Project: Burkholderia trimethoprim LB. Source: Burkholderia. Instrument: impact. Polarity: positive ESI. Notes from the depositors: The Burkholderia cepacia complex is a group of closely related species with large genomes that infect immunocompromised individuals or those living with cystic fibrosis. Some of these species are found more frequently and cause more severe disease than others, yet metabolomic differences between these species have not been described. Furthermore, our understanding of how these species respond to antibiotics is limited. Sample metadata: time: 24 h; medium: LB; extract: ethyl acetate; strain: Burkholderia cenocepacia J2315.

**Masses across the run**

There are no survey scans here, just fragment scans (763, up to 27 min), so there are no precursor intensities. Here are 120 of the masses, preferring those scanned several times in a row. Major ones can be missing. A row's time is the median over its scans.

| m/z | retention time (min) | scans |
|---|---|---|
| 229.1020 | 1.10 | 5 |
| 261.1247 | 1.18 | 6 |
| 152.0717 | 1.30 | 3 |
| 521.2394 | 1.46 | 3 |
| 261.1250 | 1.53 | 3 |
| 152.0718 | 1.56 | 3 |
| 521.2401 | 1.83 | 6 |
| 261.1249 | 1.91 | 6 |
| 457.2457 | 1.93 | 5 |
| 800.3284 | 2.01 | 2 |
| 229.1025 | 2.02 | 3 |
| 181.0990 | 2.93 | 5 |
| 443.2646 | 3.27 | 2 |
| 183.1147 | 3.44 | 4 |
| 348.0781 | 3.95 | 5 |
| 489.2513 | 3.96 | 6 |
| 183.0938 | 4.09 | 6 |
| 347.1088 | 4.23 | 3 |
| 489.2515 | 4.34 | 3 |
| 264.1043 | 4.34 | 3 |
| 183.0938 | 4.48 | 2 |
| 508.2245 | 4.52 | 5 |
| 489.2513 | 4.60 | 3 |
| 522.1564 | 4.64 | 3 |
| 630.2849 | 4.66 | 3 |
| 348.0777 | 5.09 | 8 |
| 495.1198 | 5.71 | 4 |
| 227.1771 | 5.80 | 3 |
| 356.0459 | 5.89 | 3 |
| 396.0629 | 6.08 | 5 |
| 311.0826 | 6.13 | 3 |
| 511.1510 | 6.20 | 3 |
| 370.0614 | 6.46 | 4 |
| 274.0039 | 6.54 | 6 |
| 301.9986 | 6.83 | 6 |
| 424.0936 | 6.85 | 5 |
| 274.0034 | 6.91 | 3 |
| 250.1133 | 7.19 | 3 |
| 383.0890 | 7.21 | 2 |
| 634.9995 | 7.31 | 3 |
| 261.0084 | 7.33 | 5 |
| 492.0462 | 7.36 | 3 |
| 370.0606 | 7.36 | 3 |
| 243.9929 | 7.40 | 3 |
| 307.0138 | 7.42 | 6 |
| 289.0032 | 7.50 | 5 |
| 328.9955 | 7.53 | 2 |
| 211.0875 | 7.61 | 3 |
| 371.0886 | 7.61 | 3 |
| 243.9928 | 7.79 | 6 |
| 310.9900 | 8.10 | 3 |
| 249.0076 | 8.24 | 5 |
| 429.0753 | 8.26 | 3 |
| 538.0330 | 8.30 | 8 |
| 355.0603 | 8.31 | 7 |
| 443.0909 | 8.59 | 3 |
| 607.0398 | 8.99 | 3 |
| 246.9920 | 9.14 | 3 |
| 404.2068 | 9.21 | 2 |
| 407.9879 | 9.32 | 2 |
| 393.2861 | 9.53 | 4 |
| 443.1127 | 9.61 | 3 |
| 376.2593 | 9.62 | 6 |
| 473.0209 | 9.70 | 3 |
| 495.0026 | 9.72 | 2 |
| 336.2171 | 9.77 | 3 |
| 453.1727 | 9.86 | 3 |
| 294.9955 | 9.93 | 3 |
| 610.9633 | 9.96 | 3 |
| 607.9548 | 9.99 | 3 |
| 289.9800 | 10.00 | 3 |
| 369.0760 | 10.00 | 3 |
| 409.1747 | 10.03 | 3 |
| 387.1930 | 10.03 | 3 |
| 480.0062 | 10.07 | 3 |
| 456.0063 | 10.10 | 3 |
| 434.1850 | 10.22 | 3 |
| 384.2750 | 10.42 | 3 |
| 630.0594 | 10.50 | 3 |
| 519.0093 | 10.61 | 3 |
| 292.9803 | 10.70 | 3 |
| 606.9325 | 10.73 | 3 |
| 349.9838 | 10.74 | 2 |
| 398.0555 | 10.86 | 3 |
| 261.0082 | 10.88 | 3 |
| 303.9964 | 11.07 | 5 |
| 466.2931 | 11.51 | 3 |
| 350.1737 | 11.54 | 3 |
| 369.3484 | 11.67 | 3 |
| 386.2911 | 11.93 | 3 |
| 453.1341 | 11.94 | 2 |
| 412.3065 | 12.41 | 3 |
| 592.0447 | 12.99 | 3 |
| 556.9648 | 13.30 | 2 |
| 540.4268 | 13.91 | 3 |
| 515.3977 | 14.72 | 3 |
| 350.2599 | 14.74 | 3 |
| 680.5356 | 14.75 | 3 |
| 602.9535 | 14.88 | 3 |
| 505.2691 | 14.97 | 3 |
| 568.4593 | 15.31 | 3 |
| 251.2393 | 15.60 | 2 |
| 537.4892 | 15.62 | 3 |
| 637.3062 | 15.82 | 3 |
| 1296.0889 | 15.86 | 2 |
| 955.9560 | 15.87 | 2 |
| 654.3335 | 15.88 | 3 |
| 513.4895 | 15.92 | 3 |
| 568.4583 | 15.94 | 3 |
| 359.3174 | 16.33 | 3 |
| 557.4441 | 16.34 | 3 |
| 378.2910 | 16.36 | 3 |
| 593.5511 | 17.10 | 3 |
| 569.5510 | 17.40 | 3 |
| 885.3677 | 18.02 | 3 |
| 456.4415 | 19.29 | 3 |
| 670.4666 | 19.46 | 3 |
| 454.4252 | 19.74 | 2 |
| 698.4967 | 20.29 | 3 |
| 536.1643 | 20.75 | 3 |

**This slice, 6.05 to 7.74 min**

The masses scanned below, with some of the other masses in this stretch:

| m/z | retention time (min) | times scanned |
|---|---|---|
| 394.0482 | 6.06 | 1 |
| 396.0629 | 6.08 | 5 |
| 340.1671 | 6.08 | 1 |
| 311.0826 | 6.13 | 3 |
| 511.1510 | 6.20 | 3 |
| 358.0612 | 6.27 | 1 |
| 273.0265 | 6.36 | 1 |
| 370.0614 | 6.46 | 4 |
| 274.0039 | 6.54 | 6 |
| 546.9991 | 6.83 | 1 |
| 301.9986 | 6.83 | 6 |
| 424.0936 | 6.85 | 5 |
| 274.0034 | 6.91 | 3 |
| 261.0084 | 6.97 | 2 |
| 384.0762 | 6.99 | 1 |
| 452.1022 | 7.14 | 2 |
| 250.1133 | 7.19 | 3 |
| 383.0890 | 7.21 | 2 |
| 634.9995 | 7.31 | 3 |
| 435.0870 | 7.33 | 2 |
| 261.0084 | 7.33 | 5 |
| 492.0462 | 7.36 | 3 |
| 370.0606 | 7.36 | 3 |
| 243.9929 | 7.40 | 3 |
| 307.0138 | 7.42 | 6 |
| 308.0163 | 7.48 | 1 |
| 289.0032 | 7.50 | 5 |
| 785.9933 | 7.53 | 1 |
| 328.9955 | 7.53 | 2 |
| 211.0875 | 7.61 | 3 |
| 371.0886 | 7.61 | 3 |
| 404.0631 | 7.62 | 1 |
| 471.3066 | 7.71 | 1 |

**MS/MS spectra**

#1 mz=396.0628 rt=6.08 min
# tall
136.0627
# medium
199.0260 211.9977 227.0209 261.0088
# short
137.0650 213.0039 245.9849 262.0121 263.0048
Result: No confident formula. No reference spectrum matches.

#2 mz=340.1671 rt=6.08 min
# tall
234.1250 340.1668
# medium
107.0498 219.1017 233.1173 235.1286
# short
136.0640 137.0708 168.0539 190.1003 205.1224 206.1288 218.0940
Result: C19H22N3O3+; most likely C19H21N3O3 as [M+H]+. No structure assigned.
Peak assignments: 107.0498 C7H7O+; 137.0708 C7H9N2O+; 206.1288 C11H16N3O+ (C8H6O2 lost); 218.0940 C11H12N3O2+ (C8H10O lost); 219.1017 C13H15O3+ (C6H7N3 lost); 233.1173 C14H17O3+ (C5H5N3 lost); 234.1250 C12H16N3O2+ (C7H6O lost); 340.1668 precursor

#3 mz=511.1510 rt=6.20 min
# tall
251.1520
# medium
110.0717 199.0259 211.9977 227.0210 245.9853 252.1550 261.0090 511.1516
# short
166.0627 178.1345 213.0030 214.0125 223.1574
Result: Candidate ion formulas, none certain: C23H27O13+ 0.19; C21H27N4O9S+ 0.09. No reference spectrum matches.

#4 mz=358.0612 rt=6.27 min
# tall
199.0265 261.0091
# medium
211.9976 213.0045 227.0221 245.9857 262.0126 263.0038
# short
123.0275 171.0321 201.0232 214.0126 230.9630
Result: Candidate ion formulas, none certain: C14H16NO8S+ 0.73. The first would be C14H15NO8S as [M+H]+. Assuming C14H16NO8S+: peaks explained: 263.0038 C12H7O5S+, 261.0091 C9H9O7S+, 213.0045 C8H5O7+, 201.0232 C8H9O4S+, 171.0321 C4H11O5S+, 123.0275 C7H7S+. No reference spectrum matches.

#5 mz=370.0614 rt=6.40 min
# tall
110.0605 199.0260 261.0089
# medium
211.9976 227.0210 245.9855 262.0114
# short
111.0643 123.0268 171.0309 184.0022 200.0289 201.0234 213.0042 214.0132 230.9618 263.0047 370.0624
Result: Candidate ion formulas, none certain: C15H16NO8S+ 0.66. The first would be C15H15NO8S as [M+H]+. Assuming C15H16NO8S+: peaks explained: 263.0047 C12H7O5S+, 261.0089 C9H9O7S+, 171.0309 C7H7O5+, 123.0268 C7H7S+, 110.0605 C6H8NO+. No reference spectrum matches.

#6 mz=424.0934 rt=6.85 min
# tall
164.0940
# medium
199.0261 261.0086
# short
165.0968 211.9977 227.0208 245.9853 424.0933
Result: Candidate ion formulas, none certain: C15H22NO11S+ 0.28. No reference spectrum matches.

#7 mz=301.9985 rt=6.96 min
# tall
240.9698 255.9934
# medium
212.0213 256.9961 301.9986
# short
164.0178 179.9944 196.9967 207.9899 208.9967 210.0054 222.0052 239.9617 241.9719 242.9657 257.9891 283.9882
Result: Likely metal adduct ion.

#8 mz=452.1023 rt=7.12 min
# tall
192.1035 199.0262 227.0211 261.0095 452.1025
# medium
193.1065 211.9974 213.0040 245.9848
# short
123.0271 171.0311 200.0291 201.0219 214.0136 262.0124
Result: Candidate ion formulas, none certain: C20H22NO9S+ 0.36. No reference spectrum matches.

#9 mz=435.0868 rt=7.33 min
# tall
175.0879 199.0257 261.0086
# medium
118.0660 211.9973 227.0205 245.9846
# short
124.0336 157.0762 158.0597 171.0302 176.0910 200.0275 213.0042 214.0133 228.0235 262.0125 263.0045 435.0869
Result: Candidate ion formulas, none certain: C19H19N2O8S+ 0.12. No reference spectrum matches.

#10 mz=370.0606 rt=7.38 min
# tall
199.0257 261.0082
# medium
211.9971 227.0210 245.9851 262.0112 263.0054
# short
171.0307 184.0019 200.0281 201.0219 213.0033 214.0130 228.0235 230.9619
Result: Candidate ion formulas, none certain: C15H16NO8S+ 0.65. Assuming C15H16NO8S+: peaks explained: 263.0054 C12H7O5S+, 261.0082 C9H9O7S+, 199.0257 C8H7O6+, 171.0307 C7H7O5+. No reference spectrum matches.

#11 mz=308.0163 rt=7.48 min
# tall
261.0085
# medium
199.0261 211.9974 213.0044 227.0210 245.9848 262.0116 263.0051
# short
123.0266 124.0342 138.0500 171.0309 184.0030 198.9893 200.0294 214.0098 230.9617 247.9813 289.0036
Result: Tentatively CSc1c(O)c(SC)c(SC)c(O)c1CC(=O)O (C11H14O4S3, [M+H]+). The selected precursor is its M+1 isotope peak.

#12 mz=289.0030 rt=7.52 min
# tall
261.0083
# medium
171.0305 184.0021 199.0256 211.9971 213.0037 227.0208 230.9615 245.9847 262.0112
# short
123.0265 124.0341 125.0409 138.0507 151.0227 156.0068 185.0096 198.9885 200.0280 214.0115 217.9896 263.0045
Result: C11H13O3S3+; most likely C11H12O3S3 as [M+H]+. No structure assigned.
Peak assignments: 123.0265 C7H7S+ (C4H6O3S2 lost); 171.0305 C8H11S2+ (C3H2O3S lost); 198.9885 C8H7O2S2+ (C3H6OS lost); 199.0256 C9H11OS2+ (C2H2O2S lost); 213.0037 C9H9O2S2+ (C2H4OS lost); 227.0208 C10H11O2S2+ (CH2OS lost); 230.9615 C8H7O2S3+ (C3H6O lost); 261.0083 C10H13O2S3+ (CO lost)
Chance of each structure for C11H14O4S3 [M+H-H2O]+: CSc1c(O)c(SC)c(SC)c(O)c1CC(=O)O 0.11; not listed 0.89

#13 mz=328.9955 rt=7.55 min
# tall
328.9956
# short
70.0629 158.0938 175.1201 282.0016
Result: The ion is C11H14NaO4S3+. Another ion of the same compound would help confirm this.

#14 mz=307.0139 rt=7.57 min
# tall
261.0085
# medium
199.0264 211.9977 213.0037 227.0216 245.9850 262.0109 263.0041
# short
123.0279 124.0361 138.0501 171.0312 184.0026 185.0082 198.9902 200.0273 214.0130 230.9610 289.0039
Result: [M+H]+ of C11H14O4S3; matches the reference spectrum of CSc1c(O)c(SC)c(SC)c(O)c1CC(=O)O.
Peak assignments: 171.0312 C8H11S2+ (C3H4O4S lost); 199.0264 C9H11OS2+ (C2H4O3S lost); 230.9610 C8H7O2S3+ (C3H8O2 lost); 261.0085 C10H13O2S3+ (CH2O2 lost); 289.0039 C11H13O3S3+ (H2O lost)

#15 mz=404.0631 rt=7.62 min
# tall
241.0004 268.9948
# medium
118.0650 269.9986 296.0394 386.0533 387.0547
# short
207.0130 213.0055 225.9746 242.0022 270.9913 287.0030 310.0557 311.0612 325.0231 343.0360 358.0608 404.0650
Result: Ion formula probably C19H18NO5S2+.
Peak assignments: 118.0650 C8H8N+; 207.0130 C10H7O3S+ (C9H11NO2S lost); 213.0055 C9H9O2S2+ (C10H9NO3 lost); 241.0004 C10H9O3S2+ (C9H9NO2 lost); 325.0231 C14H13O5S2+ (C5H5N lost); 358.0608 C18H16NO3S2+ (CH2O2 lost); 386.0533 C19H16NO4S2+ (H2O lost); 404.0650 precursor

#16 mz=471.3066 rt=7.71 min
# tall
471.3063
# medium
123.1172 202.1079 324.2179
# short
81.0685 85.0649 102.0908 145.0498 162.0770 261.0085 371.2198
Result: Candidate ion formulas, none certain: C24H43N2O7+ 0.11. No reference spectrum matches.

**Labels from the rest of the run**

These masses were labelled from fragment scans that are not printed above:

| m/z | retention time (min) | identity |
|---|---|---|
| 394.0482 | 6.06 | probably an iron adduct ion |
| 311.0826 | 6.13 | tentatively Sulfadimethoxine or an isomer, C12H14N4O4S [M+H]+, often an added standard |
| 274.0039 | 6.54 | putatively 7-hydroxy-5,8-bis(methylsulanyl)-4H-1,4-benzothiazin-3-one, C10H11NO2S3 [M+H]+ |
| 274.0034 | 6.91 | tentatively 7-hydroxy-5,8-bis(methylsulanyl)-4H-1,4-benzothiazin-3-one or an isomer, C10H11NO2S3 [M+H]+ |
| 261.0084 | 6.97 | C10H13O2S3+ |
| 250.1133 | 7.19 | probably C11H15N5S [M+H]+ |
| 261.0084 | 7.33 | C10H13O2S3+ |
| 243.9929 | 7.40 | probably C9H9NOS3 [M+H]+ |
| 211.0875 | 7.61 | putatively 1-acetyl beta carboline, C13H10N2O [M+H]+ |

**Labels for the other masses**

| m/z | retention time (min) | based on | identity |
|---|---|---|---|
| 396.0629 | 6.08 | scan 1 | unlabelled |
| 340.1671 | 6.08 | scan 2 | probably C19H21N3O3 [M+H]+ |
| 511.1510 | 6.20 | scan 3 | unlabelled |
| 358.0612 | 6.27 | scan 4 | unlabelled |
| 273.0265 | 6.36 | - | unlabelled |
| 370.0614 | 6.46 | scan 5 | unlabelled |
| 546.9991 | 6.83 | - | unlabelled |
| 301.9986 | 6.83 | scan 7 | probably a metal adduct ion |
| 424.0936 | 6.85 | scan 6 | unlabelled |
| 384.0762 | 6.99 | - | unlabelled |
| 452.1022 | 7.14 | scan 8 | unlabelled |
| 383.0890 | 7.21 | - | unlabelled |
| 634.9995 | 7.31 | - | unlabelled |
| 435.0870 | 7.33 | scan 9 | unlabelled |
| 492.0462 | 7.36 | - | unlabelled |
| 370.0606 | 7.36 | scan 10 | unlabelled |
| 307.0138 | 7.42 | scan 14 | putatively CSc1c(O)c(SC)c(SC)c(O)c1CC(=O)O, C11H14O4S3 [M+H]+ |
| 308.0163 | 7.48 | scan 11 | perhaps an isotope peak of C11H15O4S3+ |
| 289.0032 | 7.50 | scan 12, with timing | probably [M+H-H2O]+ of the molecule that gives 307.0138 (putatively CSc1c(O)c(SC)c(SC)c(O)c1CC(=O)O) |
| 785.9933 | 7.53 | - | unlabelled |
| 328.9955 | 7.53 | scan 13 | probably C11H14NaO4S3+ |
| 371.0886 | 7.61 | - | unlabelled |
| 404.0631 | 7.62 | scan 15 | tentatively C19H18NO5S2+ |
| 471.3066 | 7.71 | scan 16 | unlabelled |

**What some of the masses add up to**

- At 7.42 min, 2 masses probably come from one molecule, putatively CSc1c(O)c(SC)c(SC)c(O)c1CC(=O)O (C11H14O4S3): 307.0138 [M+H]+ and 289.0032 [M+H-H2O]+.